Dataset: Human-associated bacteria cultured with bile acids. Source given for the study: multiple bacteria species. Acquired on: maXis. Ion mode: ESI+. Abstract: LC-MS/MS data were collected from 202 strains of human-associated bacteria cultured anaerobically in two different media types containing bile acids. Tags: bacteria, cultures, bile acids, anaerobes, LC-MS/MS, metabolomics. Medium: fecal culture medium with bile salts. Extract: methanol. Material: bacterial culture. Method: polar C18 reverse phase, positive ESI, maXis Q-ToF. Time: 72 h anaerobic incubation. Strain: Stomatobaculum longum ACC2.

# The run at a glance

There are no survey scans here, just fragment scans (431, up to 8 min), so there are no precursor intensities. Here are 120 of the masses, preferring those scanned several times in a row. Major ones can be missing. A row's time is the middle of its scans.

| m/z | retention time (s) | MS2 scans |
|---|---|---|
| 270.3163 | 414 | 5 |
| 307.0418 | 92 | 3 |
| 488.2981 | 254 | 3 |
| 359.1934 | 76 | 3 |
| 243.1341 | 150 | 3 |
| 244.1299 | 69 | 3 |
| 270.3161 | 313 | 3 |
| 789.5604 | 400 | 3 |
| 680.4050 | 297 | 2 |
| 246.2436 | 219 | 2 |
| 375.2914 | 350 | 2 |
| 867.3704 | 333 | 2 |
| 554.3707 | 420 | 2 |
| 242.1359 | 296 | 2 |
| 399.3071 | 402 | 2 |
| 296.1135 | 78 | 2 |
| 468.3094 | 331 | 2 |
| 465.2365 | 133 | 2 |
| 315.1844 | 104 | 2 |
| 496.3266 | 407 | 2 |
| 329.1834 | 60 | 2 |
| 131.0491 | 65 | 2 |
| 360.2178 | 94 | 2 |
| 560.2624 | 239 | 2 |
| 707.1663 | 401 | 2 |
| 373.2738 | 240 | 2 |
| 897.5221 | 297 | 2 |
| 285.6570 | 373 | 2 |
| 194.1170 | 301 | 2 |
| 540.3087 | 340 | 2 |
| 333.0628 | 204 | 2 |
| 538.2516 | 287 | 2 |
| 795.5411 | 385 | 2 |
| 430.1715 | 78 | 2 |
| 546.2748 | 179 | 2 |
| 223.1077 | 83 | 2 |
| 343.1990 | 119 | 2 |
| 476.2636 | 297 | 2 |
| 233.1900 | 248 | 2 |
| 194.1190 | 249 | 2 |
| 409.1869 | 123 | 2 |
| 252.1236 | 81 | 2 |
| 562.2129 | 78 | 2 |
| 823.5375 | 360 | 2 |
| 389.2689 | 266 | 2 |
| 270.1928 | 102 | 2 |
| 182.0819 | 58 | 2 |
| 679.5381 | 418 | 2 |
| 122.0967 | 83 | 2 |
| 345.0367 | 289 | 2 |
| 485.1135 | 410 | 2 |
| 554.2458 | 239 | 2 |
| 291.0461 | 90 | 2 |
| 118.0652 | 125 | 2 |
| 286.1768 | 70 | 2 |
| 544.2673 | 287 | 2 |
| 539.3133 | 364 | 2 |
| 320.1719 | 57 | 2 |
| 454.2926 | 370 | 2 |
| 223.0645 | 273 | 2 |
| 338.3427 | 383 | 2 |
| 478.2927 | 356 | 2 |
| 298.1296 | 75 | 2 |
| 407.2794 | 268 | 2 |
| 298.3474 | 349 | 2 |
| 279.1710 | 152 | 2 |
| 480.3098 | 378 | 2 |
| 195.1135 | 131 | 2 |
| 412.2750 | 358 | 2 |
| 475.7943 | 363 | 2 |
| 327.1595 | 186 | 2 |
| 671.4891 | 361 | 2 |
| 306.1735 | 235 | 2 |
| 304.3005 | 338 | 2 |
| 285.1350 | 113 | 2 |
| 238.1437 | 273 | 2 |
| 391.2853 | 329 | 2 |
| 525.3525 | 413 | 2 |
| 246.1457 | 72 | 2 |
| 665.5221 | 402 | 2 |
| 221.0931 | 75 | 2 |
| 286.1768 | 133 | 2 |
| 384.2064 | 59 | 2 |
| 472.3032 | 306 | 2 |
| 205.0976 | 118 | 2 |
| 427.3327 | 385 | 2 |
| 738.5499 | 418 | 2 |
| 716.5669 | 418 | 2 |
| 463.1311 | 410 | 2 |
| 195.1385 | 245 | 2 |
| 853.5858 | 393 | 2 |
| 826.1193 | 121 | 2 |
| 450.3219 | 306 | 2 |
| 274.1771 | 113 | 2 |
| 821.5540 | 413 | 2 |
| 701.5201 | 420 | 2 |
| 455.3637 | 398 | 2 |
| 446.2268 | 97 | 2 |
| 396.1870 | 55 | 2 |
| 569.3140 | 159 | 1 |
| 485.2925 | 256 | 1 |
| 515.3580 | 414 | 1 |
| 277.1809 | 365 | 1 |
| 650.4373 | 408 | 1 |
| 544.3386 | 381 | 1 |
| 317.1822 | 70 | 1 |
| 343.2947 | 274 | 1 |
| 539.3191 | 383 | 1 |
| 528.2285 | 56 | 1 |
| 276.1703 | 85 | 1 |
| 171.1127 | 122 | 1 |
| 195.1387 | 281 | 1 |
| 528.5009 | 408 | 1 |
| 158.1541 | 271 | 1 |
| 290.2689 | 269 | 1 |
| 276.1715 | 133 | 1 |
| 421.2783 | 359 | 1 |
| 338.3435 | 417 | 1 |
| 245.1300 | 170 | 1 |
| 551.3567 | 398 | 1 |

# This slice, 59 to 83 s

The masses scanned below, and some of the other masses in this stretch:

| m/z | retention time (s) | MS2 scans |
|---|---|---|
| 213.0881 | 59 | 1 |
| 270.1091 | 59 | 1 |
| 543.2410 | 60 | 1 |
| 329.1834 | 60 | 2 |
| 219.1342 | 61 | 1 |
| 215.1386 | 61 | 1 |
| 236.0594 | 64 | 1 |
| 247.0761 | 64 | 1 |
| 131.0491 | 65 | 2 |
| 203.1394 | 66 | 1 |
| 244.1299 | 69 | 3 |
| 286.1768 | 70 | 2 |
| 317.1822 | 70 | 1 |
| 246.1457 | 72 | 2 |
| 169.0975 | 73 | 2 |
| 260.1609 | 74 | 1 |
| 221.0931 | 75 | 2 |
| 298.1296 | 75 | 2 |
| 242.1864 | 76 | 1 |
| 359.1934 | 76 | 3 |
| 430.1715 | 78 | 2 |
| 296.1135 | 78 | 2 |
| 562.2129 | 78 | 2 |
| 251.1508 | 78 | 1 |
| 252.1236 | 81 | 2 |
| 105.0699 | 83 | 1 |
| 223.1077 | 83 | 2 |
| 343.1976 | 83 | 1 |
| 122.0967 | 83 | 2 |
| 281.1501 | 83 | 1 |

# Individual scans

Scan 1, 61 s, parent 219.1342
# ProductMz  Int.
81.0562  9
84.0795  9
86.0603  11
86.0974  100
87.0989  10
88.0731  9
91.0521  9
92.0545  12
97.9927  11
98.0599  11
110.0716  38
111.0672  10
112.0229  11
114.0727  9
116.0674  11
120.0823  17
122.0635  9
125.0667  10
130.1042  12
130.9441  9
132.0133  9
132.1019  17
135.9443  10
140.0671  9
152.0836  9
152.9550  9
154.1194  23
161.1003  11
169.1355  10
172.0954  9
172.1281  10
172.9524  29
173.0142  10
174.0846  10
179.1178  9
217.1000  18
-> Ion formula C9H19N2O4+; adduct and structure open. This scan alone may not settle the call.

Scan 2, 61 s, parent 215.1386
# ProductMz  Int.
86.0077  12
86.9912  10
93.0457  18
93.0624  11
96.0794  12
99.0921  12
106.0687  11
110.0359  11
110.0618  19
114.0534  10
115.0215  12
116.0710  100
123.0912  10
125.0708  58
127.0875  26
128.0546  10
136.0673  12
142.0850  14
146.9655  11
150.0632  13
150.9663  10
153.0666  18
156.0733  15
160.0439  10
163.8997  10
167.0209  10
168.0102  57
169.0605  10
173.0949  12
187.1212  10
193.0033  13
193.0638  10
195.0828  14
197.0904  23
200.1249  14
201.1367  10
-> Best ion formula, uncertain: C10H19N2O3+. Much of the strong signal is not assigned to this ion.

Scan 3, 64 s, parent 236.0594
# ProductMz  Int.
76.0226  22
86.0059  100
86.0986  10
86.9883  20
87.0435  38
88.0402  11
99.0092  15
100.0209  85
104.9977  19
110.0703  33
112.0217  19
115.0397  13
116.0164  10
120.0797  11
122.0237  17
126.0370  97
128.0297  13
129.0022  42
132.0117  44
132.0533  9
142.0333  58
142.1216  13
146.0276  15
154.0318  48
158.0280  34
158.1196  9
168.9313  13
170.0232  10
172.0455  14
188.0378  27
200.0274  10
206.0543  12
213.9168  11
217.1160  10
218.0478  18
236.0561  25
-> Likely formula C8H13NO5S ([M+H]+, ion C8H14NO5S+). This scan alone may not settle the call. Estimated probability 0.72.
Peak formulas, by exact mass: m/z 86.0059 C3H4NS+ (C5H10O5 lost); m/z 87.0435 C4H7O2+ (C4H7NO3S lost); m/z 100.0209 C4H6NS+ (C4H8O5 lost); m/z 112.0217 C5H6NS+ (C3H8O5 lost); m/z 115.0397 C5H7O3+ (C3H7NO2S lost); m/z 116.0164 C4H6NOS+ (C4H8O4 lost); m/z 120.0797 C8H10N+; m/z 122.0237 C6H4NO2+; m/z 126.0370 C6H8NS+ (C2H6O5 lost); m/z 132.0117 C4H6NO2S+ (C4H8O3 lost); m/z 146.0276 C5H8NO2S+ (C3H6O3 lost); m/z 154.0318 C7H8NOS+; m/z 188.0378 C7H10NO3S+ (CH4O2 lost); m/z 218.0478 C8H12NO4S+ (H2O lost); m/z 236.0561 C8H14NO5S+ precursor

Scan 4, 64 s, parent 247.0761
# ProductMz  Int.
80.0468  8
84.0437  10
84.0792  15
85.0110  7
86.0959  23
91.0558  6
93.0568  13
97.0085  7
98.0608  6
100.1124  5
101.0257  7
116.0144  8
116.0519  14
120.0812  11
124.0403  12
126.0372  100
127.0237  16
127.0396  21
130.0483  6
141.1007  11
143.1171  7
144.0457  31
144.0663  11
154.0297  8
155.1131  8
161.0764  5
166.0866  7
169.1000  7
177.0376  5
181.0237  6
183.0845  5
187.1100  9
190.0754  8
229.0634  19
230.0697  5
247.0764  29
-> Best ion formula, uncertain: C9H15N2O4S+. This scan alone may not settle the call. Estimated probability 0.58.
Peak formulas, by exact mass: m/z 84.0437 C4H6NO+ (C5H9NO3S lost); m/z 85.0110 C4H5S+ (C5H10N2O4 lost); m/z 86.0959 C5H12N+ (C4H3NO4S lost); m/z 93.0568 C6H7N+•; m/z 98.0608 C5H8NO+ (C4H7NO3S lost); m/z 100.1124 C6H14N+ (C3HNO4S lost); m/z 116.0519 C5H10NS+ (C4H5NO4 lost); m/z 120.0812 C8H10N+ (CH5NO4S lost); m/z 126.0372 C6H8NS+ (C3H7NO4 lost); m/z 143.1171 C7H15N2O+ (C2O3S lost); m/z 166.0866 C9H12NO2+ (H3NO2S lost); m/z 229.0634 C9H13N2O3S+ (H2O lost); m/z 247.0764 C9H15N2O4S+ precursor

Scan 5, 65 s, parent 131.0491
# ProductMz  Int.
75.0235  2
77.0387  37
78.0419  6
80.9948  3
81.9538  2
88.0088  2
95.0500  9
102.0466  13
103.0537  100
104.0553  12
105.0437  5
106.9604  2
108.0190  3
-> Ion formula C9H7O+; adduct and structure open. This scan alone may not settle the call. Estimated probability 0.98.
Peak formulas, by exact mass: m/z 77.0387 C6H5+ (C3H2O lost); m/z 102.0466 C8H6+•; m/z 103.0537 C8H7+ (CO lost)

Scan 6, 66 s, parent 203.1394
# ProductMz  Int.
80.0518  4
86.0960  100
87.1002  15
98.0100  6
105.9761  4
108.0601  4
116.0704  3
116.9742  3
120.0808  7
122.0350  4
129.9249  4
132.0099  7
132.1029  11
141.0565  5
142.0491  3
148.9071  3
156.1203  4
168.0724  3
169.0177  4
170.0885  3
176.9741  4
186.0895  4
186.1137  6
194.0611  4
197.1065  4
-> Likely formula C9H18N2O3 ([M+H]+, ion C9H19N2O3+). Estimated probability 0.84. Class: Carboxylic acids and derivatives. This scan alone may not settle the call.
Ranked candidates for C9H18N2O3 [M+H]+: Ala-Leu, CC(C)CC(NC(=O)C(C)N)C(=O)O (8%); Ala-Ile, CCC(C)C(NC(=O)C(C)N)C(=O)O (6%); Leu-ala, CC(C)CC(N)C(=O)NC(C)C(=O)O (5%); not listed (81%)
Peak formulas, by exact mass: m/z 86.0960 C5H12N+ (C4H7NO3 lost); m/z 120.0808 C8H10N+

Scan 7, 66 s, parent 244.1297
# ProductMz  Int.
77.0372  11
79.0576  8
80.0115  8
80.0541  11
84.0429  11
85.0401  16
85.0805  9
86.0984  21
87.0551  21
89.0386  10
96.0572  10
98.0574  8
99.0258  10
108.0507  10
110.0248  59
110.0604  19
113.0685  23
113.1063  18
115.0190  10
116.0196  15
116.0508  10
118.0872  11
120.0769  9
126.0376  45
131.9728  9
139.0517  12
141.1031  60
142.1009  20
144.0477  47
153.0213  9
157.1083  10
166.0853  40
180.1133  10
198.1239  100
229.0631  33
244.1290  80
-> Best ion formula, uncertain: C10H18N3O4+. This scan alone may not settle the call.

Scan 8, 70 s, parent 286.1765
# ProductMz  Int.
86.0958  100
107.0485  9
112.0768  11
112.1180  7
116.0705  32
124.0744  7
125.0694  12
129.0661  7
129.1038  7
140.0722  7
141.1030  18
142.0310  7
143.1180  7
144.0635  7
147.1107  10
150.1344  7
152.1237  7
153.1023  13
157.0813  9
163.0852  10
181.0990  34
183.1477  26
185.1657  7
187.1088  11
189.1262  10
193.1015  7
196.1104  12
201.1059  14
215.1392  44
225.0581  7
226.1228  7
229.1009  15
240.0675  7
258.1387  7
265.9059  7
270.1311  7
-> Likely formula C13H23N3O4 ([M+H]+, ion C13H24N3O4+). This scan alone may not settle the call. Estimated probability 0.76.
Ranked candidates for C13H23N3O4 [M+H]+: CC(C)CC(N)C(=O)NCC(=O)N1CCCC1C(=O)O (12%); Gly-Leu-Pro, CC(C)CC(NC(=O)CN)C(=O)N1CCCC1C(=O)O (9%); Gly-Ile-Pro, CCC(C)C(NC(=O)CN)C(=O)N1CCCC1C(=O)O (6%); Ile-Gly-Pro, CCC(C)C(N)C(=O)NCC(=O)N1CCCC1C(=O)O (5%); not listed (68%)
Peak formulas, by exact mass: m/z 86.0958 C5H12N+; m/z 107.0485 C7H7O+ (C6H17N3O3 lost); m/z 116.0705 C5H10NO2+ (C8H14N2O2 lost); m/z 129.0661 C5H9N2O2+ (C8H15NO2 lost); m/z 141.1030 C7H13N2O+ (C6H11NO3 lost); m/z 143.1180 C7H15N2O+ (C6H9NO3 lost); m/z 153.1023 C8H13N2O+ (C5H11NO3 lost); m/z 215.1392 C10H19N2O3+ (C3H5NO lost)

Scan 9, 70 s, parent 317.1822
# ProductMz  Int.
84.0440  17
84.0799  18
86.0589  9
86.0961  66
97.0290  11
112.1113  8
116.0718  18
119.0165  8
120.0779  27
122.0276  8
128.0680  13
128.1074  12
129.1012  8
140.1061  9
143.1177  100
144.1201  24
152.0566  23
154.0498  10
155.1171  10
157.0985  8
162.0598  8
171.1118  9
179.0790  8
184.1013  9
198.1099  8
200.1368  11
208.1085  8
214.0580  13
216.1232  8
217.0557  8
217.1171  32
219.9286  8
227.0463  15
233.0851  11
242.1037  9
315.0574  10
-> Likely formula C13H24N4O5 ([M+H]+, ion C13H25N4O5+). This scan alone may not settle the call. Estimated probability 0.85.
Ranked candidates for C13H24N4O5 [M+H]+: Gly-Leu-Gln, CC(C)CC(NC(=O)CN)C(=O)NC(CCC(N)=O)C(=O)O (14%); Gly-Ile-Gln, CCC(C)C(NC(=O)CN)C(=O)NC(CCC(N)=O)C(=O)O (10%); not listed (76%)
Peak formulas, by exact mass: m/z 84.0440 C4H6NO+; m/z 84.0799 C5H10N+; m/z 86.0961 C5H12N+; m/z 97.0290 C5H5O2+; m/z 112.1113 C7H14N+; m/z 128.1074 C7H14NO+ (C6H11N3O4 lost); m/z 129.1012 C6H13N2O+ (C7H12N2O4 lost); m/z 140.1061 C8H14NO+ (C5H11N3O4 lost); m/z 143.1177 C7H15N2O+ (C6H10N2O4 lost); m/z 154.0498 C7H8NO3+ (C6H17N3O2 lost); m/z 155.1171 C8H15N2O+ (C5H10N2O4 lost); m/z 171.1118 C8H15N2O2+ (C5H10N2O3 lost); m/z 208.1085 C10H14N3O2+; m/z 214.0580 C8H10N2O5+•; m/z 216.1232 C10H18NO4+ (C3H7N3O lost); m/z 217.0557 C6H9N4O5+ (C7H16 lost); m/z 217.1171 C9H17N2O4+ (C4H8N2O lost)

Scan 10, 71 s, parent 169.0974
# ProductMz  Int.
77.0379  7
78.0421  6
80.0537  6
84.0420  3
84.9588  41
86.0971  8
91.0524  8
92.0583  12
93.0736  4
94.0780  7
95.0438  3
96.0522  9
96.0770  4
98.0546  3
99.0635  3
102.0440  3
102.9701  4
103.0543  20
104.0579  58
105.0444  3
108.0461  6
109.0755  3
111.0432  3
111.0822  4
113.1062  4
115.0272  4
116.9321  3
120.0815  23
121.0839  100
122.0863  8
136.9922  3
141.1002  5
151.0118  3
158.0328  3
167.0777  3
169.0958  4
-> Best ion formula, uncertain: C8H13N2O2+. Much of the strong signal is not assigned to this ion.

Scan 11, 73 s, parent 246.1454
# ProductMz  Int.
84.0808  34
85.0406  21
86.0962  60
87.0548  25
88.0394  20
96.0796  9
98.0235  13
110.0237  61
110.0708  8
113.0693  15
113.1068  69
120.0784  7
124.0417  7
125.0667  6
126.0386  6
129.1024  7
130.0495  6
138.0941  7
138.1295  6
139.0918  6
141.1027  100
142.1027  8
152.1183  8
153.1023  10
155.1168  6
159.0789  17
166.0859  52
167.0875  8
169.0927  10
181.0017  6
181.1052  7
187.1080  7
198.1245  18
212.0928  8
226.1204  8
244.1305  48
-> [M+H]+ of C10H19N3O4; a weak lead is Asn-Leu, CC(C)CC(NC(=O)C(N)CC(N)=O)C(=O)O or something close to it. Estimated probability 0.51.
Ranked candidates for C10H19N3O4 [M+H]+: Asn-Leu, CC(C)CC(NC(=O)C(N)CC(N)=O)C(=O)O (41%); Asparaginyl-Isoleucine, CCC(C)C(NC(=O)C(N)CC(N)=O)C(=O)O (3%); not listed (56%)
Peak formulas, by exact mass: m/z 84.0808 C5H10N+ (C5H10N2O4 lost); m/z 86.0962 C5H12N+ (C5H8N2O4 lost); m/z 87.0548 C3H7N2O+ (C7H13NO3 lost); m/z 88.0394 C3H6NO2+ (C7H14N2O2 lost); m/z 98.0235 C4H4NO2+ (C6H16N2O2 lost); m/z 110.0237 C5H4NO2+; m/z 110.0708 C5H8N3+ (C5H12O4 lost); m/z 113.1068 C6H13N2+ (C4H7NO4 lost); m/z 129.1024 C6H13N2O+ (C4H7NO3 lost); m/z 130.0495 C5H8NO3+ (C5H12N2O lost); m/z 141.1027 C7H13N2O+ (C3H7NO3 lost); m/z 152.1183 C8H14N3+ (C2H6O4 lost); m/z 153.1023 C8H13N2O+ (C2H7NO3 lost); m/z 155.1168 C8H15N2O+ (C2H5NO3 lost); m/z 159.0789 C9H9N3+•; m/z 166.0859 C9H12NO2+; m/z 187.1080 C8H15N2O3+ (C2H5NO lost); m/z 198.1245 C9H16N3O2+ (CH4O2 lost)

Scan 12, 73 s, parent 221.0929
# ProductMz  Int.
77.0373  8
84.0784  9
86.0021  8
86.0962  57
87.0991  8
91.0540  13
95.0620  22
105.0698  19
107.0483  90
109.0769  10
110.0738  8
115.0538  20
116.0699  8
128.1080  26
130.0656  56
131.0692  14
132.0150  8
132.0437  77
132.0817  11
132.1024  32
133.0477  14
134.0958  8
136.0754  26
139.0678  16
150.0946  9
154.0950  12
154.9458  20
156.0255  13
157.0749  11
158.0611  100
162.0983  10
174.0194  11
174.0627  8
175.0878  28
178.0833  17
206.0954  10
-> Ion formula C11H13N2O3+; adduct and structure open.

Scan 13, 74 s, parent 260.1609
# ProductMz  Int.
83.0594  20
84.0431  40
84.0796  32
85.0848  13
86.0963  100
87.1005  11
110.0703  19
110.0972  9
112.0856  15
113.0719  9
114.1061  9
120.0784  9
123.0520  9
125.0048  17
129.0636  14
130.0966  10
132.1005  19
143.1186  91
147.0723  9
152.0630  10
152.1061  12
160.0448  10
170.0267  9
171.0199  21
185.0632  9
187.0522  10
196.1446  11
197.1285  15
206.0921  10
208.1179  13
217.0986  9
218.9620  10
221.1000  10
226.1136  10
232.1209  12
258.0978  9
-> Likely formula C11H21N3O4 ([M+H]+, ion C11H22N3O4+). Estimated probability 0.81.
Ranked candidates for C11H21N3O4 [M+H]+: Gly-Ile-Ala, CCC(C)C(NC(=O)CN)C(=O)NC(C)C(=O)O (34%); Ala-Gly-Ile, CCC(C)C(NC(=O)CNC(=O)C(C)N)C(=O)O (7%); not listed (59%)
Peak formulas, by exact mass: m/z 83.0594 C4H7N2+ (C7H15NO4 lost); m/z 86.0963 C5H12N+ (C6H10N2O4 lost); m/z 110.0703 C5H8N3+ (C6H14O4 lost); m/z 110.0972 C7H12N+ (C4H10N2O4 lost); m/z 130.0966 C5H12N3O+ (C6H10O3 lost); m/z 143.1186 C7H15N2O+ (C4H7NO3 lost); m/z 152.1061 C9H14NO+ (C2H8N2O3 lost); m/z 196.1446 C10H18N3O+ (CH2O2 + H2O lost); m/z 197.1285 C10H17N2O2+ (CH5NO2 lost)

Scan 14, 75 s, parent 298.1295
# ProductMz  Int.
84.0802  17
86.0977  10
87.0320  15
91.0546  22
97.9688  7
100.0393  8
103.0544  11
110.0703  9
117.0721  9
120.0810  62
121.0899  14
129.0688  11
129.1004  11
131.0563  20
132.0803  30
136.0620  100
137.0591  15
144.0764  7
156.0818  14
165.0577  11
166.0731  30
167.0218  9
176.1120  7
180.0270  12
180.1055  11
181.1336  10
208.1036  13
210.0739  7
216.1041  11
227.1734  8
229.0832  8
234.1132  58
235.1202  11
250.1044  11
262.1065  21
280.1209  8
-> Likely formula C14H19NO6 ([M+H]+, ion C14H20NO6+). Estimated probability 0.82.
Ranked candidates for C14H19NO6 [M+H]+: O=C(O)C(Cc1ccccc1)NCC1(O)OCC(O)C1O (38%); O=CC(O)C(O)C(O)CNC(Cc1ccccc1)C(=O)O (in silico) (3%); not listed (59%)
Peak formulas, by exact mass: m/z 84.0802 C5H10N+; m/z 91.0546 C7H7+; m/z 100.0393 C4H6NO2+ (C10H14O4 lost); m/z 103.0544 C8H7+ (C6H13NO6 lost); m/z 120.0810 C8H10N+ (C6H10O6 lost); m/z 129.0688 C10H9+ (C4H11NO6 lost); m/z 132.0803 C9H10N+ (C5H10O6 lost); m/z 137.0591 C8H9O2+ (C6H11NO4 lost); m/z 165.0577 C12H7N+•; m/z 234.1132 C13H16NO3+ (CH2O2 + H2O lost); m/z 235.1202 C13H17NO3+•; m/z 262.1065 C14H16NO4+ (2 H2O lost)

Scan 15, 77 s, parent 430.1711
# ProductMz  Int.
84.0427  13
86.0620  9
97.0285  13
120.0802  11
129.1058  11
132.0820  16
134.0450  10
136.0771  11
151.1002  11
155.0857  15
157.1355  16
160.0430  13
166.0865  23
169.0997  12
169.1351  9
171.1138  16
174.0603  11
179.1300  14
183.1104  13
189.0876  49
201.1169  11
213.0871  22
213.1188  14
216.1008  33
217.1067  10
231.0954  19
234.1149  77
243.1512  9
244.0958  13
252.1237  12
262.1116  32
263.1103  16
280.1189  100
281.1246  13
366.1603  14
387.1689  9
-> Ion formula C19H28NO10+; adduct and structure open. This scan alone may not settle the call.

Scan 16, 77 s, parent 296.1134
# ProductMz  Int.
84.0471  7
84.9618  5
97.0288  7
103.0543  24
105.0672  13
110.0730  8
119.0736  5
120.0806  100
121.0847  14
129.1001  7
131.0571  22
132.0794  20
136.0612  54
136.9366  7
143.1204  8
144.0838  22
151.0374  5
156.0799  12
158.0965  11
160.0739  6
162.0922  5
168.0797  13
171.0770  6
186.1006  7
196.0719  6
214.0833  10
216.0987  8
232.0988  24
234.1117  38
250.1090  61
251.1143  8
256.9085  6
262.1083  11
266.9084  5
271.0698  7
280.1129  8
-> Likely formula C14H17NO6 ([M+H]+, ion C14H18NO6+). Estimated probability 0.85.
Ranked candidates for C14H17NO6 [M+H]+: 2-[[(1R)-1-carboxy-2-phenylethyl]amino]pentanedioic acid, O=C(O)CCC(NC(Cc1ccccc1)C(=O)O)C(=O)O (19%); not listed (81%)
Peak formulas, by exact mass: m/z 97.0288 C5H5O2+ (C9H13NO4 lost); m/z 103.0543 C8H7+ (C6H11NO6 lost); m/z 120.0806 C8H10N+ (C6H8O6 lost); m/z 156.0799 C11H10N+ (C3H8O6 lost); m/z 158.0965 C11H12N+ (C3H6O6 lost); m/z 168.0797 C12H10N+; m/z 214.0833 C10H14O5+•; m/z 234.1117 C13H16NO3+ (CH2O3 lost)

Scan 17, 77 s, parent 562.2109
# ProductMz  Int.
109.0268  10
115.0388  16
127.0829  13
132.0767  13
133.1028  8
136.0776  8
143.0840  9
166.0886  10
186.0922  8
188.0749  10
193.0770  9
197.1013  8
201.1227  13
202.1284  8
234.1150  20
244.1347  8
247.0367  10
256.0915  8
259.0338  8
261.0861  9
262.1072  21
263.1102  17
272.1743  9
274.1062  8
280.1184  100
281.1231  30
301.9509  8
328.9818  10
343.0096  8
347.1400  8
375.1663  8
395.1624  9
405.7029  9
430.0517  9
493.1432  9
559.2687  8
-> Best ion formula, uncertain: C24H36NO14+. This scan alone may not settle the call. Estimated probability 0.71.
Peak formulas, by exact mass: m/z 115.0388 C5H7O3+; m/z 197.1013 C7H17O6+; m/z 262.1072 C14H16NO4+; m/z 274.1062 C15H16NO4+; m/z 280.1184 C14H18NO5+

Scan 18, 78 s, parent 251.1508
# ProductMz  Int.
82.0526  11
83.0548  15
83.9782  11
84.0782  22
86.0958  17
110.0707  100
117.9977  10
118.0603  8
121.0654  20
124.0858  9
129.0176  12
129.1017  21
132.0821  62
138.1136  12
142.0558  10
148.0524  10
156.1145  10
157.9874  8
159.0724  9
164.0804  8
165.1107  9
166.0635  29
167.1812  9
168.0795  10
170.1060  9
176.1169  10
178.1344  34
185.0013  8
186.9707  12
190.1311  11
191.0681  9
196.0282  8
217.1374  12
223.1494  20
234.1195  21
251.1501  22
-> Best ion formula, uncertain: C12H19N4O2+. This scan alone may not settle the call.

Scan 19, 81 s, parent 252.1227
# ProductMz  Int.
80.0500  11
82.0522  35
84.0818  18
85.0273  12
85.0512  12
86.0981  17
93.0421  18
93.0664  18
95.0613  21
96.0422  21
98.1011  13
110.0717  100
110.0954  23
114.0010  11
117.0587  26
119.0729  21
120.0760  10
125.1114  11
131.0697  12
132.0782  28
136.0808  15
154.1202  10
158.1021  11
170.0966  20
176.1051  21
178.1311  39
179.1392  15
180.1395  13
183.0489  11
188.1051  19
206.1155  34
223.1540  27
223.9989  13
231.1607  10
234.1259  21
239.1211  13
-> Likely formula C13H17NO4 ([M+H]+, ion C13H18NO4+).

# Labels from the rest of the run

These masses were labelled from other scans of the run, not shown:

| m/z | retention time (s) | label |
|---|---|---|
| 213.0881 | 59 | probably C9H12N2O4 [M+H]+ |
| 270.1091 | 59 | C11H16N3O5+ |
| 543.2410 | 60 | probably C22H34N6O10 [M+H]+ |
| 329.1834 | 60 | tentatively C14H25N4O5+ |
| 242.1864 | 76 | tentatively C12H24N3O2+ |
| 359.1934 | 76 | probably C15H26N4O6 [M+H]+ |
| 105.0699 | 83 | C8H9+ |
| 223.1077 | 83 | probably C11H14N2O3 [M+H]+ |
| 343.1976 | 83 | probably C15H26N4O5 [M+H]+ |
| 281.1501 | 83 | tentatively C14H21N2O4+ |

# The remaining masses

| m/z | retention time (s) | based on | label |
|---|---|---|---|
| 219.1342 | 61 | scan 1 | probably C9H19N2O4+ |
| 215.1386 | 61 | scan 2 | tentatively C10H19N2O3+ (the spectrum may be mixed) |
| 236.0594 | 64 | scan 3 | probably C8H13NO5S [M+H]+ |
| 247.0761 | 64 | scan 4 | tentatively C9H15N2O4S+ |
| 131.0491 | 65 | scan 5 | probably C9H7O+ |
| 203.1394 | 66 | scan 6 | probably C9H18N2O3 [M+H]+ |
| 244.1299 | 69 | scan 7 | tentatively C10H18N3O4+ |
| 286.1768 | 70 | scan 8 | probably C13H23N3O4 [M+H]+ |
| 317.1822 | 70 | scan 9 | probably C13H24N4O5 [M+H]+ |
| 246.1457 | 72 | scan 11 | tentatively Asn-Leu or an isomer, C10H19N3O4 [M+H]+ |
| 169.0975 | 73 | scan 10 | tentatively C8H13N2O2+ (the spectrum may be mixed) |
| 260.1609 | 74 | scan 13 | probably C11H21N3O4 [M+H]+ |
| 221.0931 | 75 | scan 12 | probably C11H13N2O3+ |
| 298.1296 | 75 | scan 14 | probably C14H19NO6 [M+H]+ |
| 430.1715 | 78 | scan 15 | probably C19H28NO10+ |
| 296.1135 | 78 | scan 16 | probably C14H17NO6 [M+H]+ |
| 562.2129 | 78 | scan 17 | tentatively C24H36NO14+ |
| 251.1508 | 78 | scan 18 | tentatively C12H19N4O2+ |
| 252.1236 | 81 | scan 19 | probably C13H17NO4 [M+H]+ |
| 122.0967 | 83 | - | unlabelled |